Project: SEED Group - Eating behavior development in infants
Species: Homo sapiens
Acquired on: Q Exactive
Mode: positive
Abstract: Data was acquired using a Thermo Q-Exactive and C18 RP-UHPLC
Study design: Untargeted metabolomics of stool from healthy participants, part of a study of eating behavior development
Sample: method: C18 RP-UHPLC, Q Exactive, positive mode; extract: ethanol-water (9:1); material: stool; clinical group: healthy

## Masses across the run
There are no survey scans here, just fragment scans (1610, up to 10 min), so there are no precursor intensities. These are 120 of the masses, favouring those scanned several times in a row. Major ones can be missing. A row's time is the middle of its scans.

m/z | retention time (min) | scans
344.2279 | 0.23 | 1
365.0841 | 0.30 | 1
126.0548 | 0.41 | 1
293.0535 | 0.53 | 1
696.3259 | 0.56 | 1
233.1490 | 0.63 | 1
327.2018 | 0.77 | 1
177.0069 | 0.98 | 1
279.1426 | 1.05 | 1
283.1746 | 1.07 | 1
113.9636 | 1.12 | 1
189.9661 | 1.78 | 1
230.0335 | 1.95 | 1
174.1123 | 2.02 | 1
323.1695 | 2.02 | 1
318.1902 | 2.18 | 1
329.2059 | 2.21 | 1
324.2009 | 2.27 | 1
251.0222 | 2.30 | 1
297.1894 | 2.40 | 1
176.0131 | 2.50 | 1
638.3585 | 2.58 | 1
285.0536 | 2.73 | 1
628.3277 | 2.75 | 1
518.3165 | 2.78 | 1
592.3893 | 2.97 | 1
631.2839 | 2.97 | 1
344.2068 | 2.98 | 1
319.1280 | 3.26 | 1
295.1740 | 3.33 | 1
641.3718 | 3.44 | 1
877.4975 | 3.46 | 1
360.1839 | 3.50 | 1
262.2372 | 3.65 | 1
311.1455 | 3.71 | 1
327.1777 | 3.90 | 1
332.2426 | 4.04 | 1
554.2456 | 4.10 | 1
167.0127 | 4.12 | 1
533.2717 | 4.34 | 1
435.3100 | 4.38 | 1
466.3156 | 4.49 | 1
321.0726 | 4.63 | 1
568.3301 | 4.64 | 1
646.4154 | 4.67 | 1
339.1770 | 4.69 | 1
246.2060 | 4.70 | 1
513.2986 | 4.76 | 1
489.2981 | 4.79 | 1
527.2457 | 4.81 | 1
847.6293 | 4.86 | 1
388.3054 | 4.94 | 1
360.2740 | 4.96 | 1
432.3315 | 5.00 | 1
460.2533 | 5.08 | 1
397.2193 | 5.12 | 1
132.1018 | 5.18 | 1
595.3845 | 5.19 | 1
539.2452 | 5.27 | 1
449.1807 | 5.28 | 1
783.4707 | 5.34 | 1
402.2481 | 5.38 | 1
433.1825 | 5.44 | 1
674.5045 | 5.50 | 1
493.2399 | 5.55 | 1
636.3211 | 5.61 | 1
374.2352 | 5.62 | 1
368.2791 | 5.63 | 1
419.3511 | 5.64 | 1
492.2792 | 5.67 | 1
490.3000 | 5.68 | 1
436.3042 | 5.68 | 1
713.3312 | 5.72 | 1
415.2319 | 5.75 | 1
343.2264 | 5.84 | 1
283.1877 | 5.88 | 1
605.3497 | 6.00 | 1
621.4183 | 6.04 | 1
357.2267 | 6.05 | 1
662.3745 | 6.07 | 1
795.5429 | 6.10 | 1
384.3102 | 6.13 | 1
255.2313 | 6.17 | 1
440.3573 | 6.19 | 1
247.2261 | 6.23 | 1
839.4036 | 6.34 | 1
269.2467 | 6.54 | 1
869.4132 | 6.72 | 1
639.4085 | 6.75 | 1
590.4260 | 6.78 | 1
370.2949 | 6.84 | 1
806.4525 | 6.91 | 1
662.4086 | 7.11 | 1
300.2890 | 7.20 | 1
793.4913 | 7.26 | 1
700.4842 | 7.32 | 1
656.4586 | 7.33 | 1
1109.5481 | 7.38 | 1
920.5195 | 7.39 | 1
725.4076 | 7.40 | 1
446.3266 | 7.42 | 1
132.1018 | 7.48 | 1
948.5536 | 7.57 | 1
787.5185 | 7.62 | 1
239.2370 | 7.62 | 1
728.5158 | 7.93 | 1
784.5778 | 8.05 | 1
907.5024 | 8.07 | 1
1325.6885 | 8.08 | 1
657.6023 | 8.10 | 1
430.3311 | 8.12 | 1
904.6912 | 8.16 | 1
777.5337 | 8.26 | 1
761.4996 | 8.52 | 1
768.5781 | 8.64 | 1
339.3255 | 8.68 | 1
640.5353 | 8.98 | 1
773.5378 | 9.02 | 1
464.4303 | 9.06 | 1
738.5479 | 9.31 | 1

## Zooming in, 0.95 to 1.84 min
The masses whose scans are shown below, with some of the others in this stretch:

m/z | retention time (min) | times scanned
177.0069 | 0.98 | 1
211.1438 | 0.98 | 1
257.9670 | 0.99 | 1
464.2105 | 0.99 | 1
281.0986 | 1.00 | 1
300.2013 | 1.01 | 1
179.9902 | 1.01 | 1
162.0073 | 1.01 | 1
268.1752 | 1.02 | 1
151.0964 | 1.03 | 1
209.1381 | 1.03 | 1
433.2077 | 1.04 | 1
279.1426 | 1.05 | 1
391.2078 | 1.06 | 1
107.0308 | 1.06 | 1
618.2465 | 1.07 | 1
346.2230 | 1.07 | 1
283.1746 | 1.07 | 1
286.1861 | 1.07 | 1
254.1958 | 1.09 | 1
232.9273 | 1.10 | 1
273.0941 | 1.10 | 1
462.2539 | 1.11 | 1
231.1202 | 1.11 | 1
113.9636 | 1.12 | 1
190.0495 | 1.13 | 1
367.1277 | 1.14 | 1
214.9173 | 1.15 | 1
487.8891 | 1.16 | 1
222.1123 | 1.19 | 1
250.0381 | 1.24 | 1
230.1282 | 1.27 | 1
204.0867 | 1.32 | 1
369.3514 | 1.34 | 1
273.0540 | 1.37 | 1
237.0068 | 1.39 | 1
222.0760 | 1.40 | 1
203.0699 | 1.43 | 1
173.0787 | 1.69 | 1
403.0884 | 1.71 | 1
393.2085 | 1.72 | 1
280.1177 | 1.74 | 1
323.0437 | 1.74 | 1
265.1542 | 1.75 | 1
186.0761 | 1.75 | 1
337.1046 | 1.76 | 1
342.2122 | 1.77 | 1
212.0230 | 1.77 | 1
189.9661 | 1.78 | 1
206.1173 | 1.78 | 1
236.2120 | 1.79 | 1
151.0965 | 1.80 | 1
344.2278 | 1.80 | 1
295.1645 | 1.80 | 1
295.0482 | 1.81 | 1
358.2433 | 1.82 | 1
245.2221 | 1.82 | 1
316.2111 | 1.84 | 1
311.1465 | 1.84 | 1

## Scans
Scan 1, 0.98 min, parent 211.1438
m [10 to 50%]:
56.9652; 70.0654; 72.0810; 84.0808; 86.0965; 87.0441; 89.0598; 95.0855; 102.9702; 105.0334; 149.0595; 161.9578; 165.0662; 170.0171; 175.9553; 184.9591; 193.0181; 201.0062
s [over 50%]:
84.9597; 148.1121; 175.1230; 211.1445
Ion formula C11H19N2O2+; adduct and structure open.
Fragment ions: 70.0654 C4H8N+ | 72.0810 C4H10N+ | 84.0808 C5H10N+ | 86.0965 C5H12N+ | 87.0441 C4H7O2+ | 95.0855 C7H11+ | 105.0334 C7H5O+ | 148.1121 C10H14N+ (CH5NO2 lost) | 175.1230 C11H15N2+ (2 H2O lost) | 211.1445 C11H19N2O2+ (precursor)

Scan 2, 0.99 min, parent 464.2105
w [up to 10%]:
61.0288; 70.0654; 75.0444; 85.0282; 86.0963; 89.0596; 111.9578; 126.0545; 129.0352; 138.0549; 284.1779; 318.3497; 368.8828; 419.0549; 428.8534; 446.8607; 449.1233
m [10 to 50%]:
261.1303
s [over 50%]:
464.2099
Mass differences fit C8H13NO5 to 261.1303. Fragments with one fitting formula: 138.0549 C7H8NO2+, 89.0596 C4H9O2+, 85.0282 C4H5O2+, 75.0444 C3H7O2+, 70.0654 C4H8N+, 61.0288 C2H5O2+.

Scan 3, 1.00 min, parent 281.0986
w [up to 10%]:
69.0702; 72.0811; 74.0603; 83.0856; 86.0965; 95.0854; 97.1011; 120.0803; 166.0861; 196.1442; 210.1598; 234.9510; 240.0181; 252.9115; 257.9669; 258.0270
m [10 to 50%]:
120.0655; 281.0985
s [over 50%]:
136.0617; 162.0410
C10H13N6O4+; most likely C10H12N6O4 as [M+H]+. No structure assigned.
Fragment ions: 120.0655 C4H10NO3+ | 136.0617 C5H6N5+ | 162.0410 C6H4N5O+ | 281.0985 C10H13N6O4+ (precursor)
Possible structures for C10H12N6O4 [M+H]+ (probability): 3-hydroxy-2-(7H-purin-6-ylcarbamoylamino)butanoic acid, CC(O)C(NC(=O)Nc1ncnc2nc[nH]c12)C(=O)O, p=47% | none of these, p=53%

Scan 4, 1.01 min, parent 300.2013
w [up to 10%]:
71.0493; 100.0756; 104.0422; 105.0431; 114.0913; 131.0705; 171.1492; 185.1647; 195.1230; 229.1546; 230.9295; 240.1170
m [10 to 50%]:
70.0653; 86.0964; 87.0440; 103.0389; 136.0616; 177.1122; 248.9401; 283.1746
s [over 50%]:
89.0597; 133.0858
[M+NH4]+ of C12H26O7; probably Hexaethylene glycol, OCCOCCOCCOCCOCCOCCO or a near isomer. Class: Organooxygen compounds.
Fragment ions: 71.0493 C4H7O+ | 87.0440 C4H7O2+ | 89.0597 C4H9O2+ | 103.0389 C4H7O3+ | 131.0705 C6H11O3+ | 195.1230 C8H19O5+ | 283.1746 C12H27O7+ (NH3 lost)
Possible structures for C12H26O7 [M+NH4]+ (probability): Hexaethylene glycol, OCCOCCOCCOCCOCCOCCO, p=45% | none of these, p=55%

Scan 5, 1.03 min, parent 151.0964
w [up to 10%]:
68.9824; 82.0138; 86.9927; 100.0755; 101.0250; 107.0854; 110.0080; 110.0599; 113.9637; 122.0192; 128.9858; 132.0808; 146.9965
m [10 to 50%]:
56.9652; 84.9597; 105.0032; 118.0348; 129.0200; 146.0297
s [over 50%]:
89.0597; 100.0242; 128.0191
Ion formula C6H15O4+; adduct and structure open. Some main peaks are unassigned, so the spectrum may be mixed.

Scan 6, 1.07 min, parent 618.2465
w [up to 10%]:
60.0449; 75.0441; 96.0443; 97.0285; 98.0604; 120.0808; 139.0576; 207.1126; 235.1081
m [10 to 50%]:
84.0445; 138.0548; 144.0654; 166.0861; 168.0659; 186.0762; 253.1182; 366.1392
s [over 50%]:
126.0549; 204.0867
C26H40N3O14+; most likely C26H39N3O14 as [M+H]+. No structure assigned.
Fragment ions: 60.0449 C2H6NO+ | 75.0441 C3H7O2+ | 84.0445 C4H6NO+ | 120.0808 C8H10N+ | 126.0549 C6H8NO2+ | 138.0548 C7H8NO2+ | 144.0654 C6H10NO3+ | 166.0861 C9H12NO2+ | 168.0659 C8H10NO3+ | 186.0762 C8H12NO4+ | 204.0867 C8H14NO5+ | 207.1126 C11H15N2O2+ | 253.1182 C12H17N2O4+ | 366.1392 C14H24NO10+

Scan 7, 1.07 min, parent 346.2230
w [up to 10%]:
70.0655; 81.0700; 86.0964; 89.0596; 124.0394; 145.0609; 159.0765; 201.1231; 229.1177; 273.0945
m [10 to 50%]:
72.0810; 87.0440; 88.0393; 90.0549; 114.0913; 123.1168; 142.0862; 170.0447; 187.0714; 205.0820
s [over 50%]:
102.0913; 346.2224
C17H32NO6+; most likely C17H31NO6 as [M+H]+. No structure assigned. This scan alone may not settle the call.
Fragment ions: 70.0655 C4H8N+ | 72.0810 C4H10N+ | 81.0700 C6H9+ | 86.0964 C5H12N+ | 87.0440 C4H7O2+ | 88.0393 C3H6NO2+ | 89.0596 C4H9O2+ | 90.0549 C3H8NO2+ | 102.0913 C5H12NO+ | 114.0913 C6H12NO+ | 123.1168 C9H15+ | 124.0394 C6H6NO2+ | 142.0862 C7H12NO2+ | 170.0447 C7H8NO4+ | 346.2224 C17H32NO6+ (precursor)
Possible structures for C17H31NO6 [M+H]+ (probability): CC1(C)CC(OC(=O)CCC(=O)OCCO)CC(C)(C)N1CCO (in silico), p=11% | CC1(C)CC(OCCOC(=O)CCC(=O)O)CC(C)(C)N1CCO (in silico), p=4% | none of these, p=85%

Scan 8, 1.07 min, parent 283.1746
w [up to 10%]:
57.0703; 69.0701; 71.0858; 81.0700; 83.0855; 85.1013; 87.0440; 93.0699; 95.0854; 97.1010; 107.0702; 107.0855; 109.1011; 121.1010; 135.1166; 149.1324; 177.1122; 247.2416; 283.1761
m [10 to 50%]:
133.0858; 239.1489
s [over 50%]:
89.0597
Elutes with scan 4, and together they fit one molecule, C12H26O7, as [M+NH4]+ there and [M+H]+ here. Formula C12H26O7, ion [M+H]+. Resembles Hexaethylene glycol (OCCOCCOCCOCCOCCOCCO) but not peak for peak; possibly an isomer.
Fragment ions: 87.0440 C4H7O2+ | 89.0597 C4H9O2+ | 177.1122 C8H17O4+ | 239.1489 C10H23O6+ (C2H4O lost) | 283.1761 C12H27O7+ (precursor)

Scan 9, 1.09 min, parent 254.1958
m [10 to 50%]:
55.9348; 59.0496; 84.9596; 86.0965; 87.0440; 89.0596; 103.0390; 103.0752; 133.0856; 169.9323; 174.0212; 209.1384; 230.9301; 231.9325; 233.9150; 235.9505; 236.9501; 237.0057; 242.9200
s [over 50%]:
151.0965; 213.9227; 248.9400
Best ion formula, uncertain: C11H28NO5+. Some main peaks are unassigned, so the spectrum may be mixed.

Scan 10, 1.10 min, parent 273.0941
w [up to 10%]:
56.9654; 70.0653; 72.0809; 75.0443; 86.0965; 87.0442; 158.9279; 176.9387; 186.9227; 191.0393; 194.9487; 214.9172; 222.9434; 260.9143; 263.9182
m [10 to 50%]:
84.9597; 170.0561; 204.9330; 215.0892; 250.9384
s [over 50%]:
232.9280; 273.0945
Likely inorganic or metal-containing ion.

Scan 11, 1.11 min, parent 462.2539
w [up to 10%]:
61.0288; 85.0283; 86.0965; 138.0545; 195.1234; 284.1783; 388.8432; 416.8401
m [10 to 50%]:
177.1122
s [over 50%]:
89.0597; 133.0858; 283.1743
C18H40NO12+; most likely C18H36O12 as [M+NH4]+. No structure assigned.
Fragment ions: 85.0283 C4H5O2+ | 89.0597 C4H9O2+ | 177.1122 C8H17O4+ | 283.1743 C12H27O7+
Possible structures for C18H36O12 [M+NH4]+ (probability): OCCOCCOCCOCCOCCOCCOC1OC(CO)C(O)C(O)C1O (in silico), p=20% | none of these, p=80%

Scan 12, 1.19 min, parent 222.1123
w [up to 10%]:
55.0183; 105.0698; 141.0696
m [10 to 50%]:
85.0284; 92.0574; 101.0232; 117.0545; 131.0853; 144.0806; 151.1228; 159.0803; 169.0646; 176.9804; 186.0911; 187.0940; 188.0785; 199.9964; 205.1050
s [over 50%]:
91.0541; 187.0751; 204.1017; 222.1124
C12H16NO3+; most likely C12H15NO3 as [M+H]+. No structure assigned.
Fragment ions: 55.0183 C3H3O+ | 85.0284 C4H5O2+ | 91.0541 C7H7+ | 101.0232 C4H5O3+ | 105.0698 C8H9+ | 117.0545 C5H9O3+ | 131.0853 C10H11+ (C2H5NO3 lost) | 141.0696 C11H9+ | 144.0806 C10H10N+ (C2H6O3 lost) | 159.0803 C11H11O+ (CH5NO2 lost) | 169.0646 C12H9O+ (2 H2O + NH3 lost) | 186.0911 C12H12NO+ (2 H2O lost) | 187.0751 C12H11O2+ (H2O + NH3 lost) | 204.1017 C12H14NO2+ (H2O lost) | 222.1124 C12H16NO3+ (precursor)
Possible structures for C12H15NO3 [M+H]+ (probability): 5-amino-4-oxo-6-phenylhexanoic acid, NC(Cc1ccccc1)C(=O)CCC(=O)O, p=42% | none of these, p=58%

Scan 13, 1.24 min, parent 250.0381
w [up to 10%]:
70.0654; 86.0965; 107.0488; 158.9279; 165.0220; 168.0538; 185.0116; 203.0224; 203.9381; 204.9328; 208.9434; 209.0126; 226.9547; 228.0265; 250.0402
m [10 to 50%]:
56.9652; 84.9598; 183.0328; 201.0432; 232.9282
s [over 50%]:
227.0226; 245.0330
Likely metal adduct ion.

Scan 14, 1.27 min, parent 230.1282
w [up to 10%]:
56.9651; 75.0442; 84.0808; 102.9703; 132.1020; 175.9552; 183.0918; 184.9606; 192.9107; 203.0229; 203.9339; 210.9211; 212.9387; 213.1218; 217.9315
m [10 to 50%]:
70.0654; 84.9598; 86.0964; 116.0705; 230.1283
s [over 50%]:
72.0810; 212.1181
C13H16N3O+; most likely C13H15N3O as [M+H]+. No structure assigned. This scan alone may not settle the call.
Fragment ions: 70.0654 C4H8N+ | 72.0810 C4H10N+ | 86.0964 C5H12N+ | 212.1181 C13H14N3+ (H2O lost) | 230.1283 C13H16N3O+ (precursor)
Possible structures for C13H15N3O [M+H]+ (probability): N-[2-(1H-imidazol-5-yl)ethyl]-2-phenylacetamide, O=C(Cc1ccccc1)NCCc1cnc[nH]1, p=25% | none of these, p=75%

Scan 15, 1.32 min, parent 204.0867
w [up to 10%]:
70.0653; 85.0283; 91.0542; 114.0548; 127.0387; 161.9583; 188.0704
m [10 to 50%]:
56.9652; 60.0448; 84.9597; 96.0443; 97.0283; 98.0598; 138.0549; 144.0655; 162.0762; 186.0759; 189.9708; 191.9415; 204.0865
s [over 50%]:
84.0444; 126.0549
Ion formula C8H14NO5+; adduct and structure open.
Fragment ions: 60.0448 C2H6NO+ | 70.0653 C4H8N+ | 84.0444 C4H6NO+ | 85.0283 C4H5O2+ | 91.0542 C7H7+ | 96.0443 C5H6NO+ | 97.0283 C5H5O2+ | 98.0598 C5H8NO+ | 114.0548 C5H8NO2+ (C3H6O3 lost) | 126.0549 C6H8NO2+ (C2H6O3 lost) | 127.0387 C6H7O3+ (C2H7NO2 lost) | 138.0549 C7H8NO2+ | 144.0655 C6H10NO3+ (C2H4O2 lost) | 162.0762 C6H12NO4+ (C2H2O lost) | 186.0759 C8H12NO4+ (H2O lost) | 204.0865 C8H14NO5+ (precursor)

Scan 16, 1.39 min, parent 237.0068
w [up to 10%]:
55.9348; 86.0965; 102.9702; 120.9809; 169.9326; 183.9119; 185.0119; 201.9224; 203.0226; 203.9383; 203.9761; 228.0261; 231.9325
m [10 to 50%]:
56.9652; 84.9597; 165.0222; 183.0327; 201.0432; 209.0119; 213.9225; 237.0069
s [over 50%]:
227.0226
Reads as calcium adduct ion (CaC9H9O5+).

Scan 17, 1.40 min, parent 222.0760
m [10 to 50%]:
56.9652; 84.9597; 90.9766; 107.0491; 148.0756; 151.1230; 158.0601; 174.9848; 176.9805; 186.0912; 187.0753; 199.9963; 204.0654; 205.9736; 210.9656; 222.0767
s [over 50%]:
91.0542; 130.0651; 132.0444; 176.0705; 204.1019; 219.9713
Ion formula C11H12NO4+; adduct and structure open.
Fragment ions: 91.0542 C7H7+ | 107.0491 C7H7O+ | 130.0651 C9H8N+ (C2H4O4 lost) | 132.0444 C8H6NO+ (C3H6O3 lost) | 148.0756 C9H10NO+ (C2H2O3 lost) | 158.0601 C10H8NO+ (CH2O2 + H2O lost) | 176.0705 C10H10NO2+ (CH2O2 lost) | 204.0654 C11H10NO3+ (H2O lost) | 222.0767 C11H12NO4+ (precursor)

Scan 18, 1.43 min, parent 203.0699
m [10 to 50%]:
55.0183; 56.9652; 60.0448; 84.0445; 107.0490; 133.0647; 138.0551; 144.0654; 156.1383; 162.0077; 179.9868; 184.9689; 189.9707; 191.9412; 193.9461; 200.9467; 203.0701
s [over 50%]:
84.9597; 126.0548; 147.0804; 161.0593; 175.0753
Mass differences fit CO to 175.0753, C2H2O to 161.0593. Fragments with one fitting formula: 126.0548 C6H8NO2+, 84.0445 C4H6NO+, 60.0448 C2H6NO+, 55.0183 C3H3O+.

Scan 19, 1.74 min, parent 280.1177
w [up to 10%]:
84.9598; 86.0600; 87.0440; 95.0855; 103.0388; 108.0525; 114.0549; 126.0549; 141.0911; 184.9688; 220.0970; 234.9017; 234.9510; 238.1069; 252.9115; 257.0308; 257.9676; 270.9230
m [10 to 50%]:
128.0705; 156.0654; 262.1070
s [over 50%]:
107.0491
C14H18NO5+; most likely C14H17NO5 as [M+H]+. No structure assigned.
Fragment ions: 86.0600 C4H8NO+ | 103.0388 C4H7O3+ | 107.0491 C7H7O+ | 114.0549 C5H8NO2+ | 126.0549 C6H8NO2+ | 128.0705 C6H10NO2+ | 156.0654 C7H10NO3+ | 220.0970 C12H14NO3+ (C2H4O2 lost) | 262.1070 C14H16NO4+ (H2O lost)

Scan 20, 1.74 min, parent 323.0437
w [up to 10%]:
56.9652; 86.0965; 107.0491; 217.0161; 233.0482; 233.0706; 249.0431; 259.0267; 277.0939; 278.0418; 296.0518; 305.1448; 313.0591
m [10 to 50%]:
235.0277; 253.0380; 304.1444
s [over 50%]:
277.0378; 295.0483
Mass differences fit CO to 295.0483, CH2O2 to 277.0378. Fragments with one fitting formula: 86.0965 C5H12N+. Formula candidates: C12H11N4O5S+ 0.42; C14H12ClN2O5+ 0.08.

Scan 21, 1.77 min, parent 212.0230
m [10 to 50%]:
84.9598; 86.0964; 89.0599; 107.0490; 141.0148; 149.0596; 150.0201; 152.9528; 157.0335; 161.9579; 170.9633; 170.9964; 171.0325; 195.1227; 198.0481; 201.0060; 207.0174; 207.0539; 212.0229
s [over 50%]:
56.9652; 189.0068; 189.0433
Fragments with one fitting formula: 107.0490 C7H7O+, 89.0599 C4H9O2+.

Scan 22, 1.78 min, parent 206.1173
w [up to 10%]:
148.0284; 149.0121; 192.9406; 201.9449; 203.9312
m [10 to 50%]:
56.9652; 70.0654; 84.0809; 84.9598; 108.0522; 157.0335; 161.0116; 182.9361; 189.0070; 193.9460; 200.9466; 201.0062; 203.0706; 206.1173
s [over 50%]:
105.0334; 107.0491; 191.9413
C12H16NO2+; most likely C12H15NO2 as [M+H]+. No structure assigned.

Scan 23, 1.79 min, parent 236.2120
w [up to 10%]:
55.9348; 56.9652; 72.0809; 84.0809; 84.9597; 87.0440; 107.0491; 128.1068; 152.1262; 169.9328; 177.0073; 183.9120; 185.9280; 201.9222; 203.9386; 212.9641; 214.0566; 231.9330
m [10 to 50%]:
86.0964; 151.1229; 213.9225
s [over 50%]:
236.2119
Ion formula C14H26N3+; adduct and structure open. This scan alone may not settle the call.
Fragment ions: 72.0809 C4H10N+ | 84.0809 C5H10N+ | 86.0964 C5H12N+ | 151.1229 C9H15N2+ (C5H11N lost) | 236.2119 C14H26N3+ (precursor)

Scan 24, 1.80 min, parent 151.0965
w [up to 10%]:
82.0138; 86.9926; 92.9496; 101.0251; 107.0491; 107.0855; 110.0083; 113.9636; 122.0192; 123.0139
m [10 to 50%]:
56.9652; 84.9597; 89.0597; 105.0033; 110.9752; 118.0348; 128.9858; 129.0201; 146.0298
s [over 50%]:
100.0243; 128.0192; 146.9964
C6H15O4+; most likely C6H14O4 as [M+H]+. No structure assigned. Some main peaks are unassigned, so the spectrum may be mixed.

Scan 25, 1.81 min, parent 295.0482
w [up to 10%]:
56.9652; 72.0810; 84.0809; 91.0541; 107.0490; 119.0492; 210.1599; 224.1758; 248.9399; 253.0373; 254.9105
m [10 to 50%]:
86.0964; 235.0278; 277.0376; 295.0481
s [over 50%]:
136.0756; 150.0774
Mass differences fit H2O to 277.0376, C2H4O2 to 235.0278. Fragments with one fitting formula: 136.0756 C8H10NO+, 86.0964 C5H12N+.

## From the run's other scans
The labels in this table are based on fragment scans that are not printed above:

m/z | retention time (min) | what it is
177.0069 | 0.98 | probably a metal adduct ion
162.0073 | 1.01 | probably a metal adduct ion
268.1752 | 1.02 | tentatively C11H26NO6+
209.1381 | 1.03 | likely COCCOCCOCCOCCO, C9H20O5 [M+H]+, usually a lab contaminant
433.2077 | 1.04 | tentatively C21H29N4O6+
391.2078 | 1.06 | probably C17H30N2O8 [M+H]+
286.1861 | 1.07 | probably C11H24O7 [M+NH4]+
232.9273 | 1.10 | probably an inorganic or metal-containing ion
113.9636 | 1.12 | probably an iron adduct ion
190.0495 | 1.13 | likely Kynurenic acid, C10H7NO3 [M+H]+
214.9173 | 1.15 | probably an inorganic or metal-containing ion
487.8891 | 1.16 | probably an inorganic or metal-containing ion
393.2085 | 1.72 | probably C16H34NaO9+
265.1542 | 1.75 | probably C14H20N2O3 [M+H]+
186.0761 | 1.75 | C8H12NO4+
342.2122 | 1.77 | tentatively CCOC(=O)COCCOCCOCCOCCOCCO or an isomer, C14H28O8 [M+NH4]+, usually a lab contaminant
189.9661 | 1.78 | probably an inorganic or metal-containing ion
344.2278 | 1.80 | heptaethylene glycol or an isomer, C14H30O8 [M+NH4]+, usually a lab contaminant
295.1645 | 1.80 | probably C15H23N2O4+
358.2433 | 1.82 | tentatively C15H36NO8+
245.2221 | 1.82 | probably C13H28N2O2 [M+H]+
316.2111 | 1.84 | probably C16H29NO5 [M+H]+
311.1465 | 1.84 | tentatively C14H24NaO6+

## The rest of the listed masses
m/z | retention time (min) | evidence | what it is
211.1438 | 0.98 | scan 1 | C11H19N2O2+
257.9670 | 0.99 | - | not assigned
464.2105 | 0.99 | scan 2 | not assigned
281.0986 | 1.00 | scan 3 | probably C10H12N6O4 [M+H]+
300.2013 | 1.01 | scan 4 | likely Hexaethylene glycol or an isomer, C12H26O7 [M+NH4]+, usually a lab contaminant
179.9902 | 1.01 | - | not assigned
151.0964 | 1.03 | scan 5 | probably C6H15O4+ (the spectrum may be mixed)
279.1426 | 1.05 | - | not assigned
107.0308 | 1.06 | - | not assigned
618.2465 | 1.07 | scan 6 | probably C26H39N3O14 [M+H]+
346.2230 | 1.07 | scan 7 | probably C17H31NO6 [M+H]+
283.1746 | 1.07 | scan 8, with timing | probably [M+H]+ of the molecule that gives 300.2013 (likely Hexaethylene glycol or an isomer), usually a lab contaminant
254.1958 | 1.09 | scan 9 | tentatively C11H28NO5+ (the spectrum may be mixed)
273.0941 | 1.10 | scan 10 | probably an inorganic or metal-containing ion
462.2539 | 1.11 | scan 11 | probably C18H36O12 [M+NH4]+
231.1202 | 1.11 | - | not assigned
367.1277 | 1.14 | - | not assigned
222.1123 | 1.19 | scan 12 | probably C12H15NO3 [M+H]+
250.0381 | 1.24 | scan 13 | probably a metal adduct ion
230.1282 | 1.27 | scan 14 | probably C13H15N3O [M+H]+
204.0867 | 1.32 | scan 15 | C8H14NO5+
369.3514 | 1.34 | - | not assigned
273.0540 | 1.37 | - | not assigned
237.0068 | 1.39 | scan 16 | probably a calcium adduct ion
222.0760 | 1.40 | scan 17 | C11H12NO4+
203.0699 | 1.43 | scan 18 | not assigned
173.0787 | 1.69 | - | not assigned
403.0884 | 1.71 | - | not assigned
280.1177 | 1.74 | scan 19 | probably C14H17NO5 [M+H]+
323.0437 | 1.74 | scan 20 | not assigned
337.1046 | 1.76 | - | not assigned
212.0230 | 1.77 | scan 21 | not assigned
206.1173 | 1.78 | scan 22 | probably C12H15NO2 [M+H]+
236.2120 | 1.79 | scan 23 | probably C14H26N3+
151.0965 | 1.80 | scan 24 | probably C6H14O4 [M+H]+ (the spectrum may be mixed)
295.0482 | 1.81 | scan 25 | not assigned

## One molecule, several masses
- At 1.01 min, 2 masses probably come from one molecule, likely Hexaethylene glycol or an isomer (C12H26O7), usually a lab contaminant: 300.2013 [M+NH4]+ and 283.1746 [M+H]+.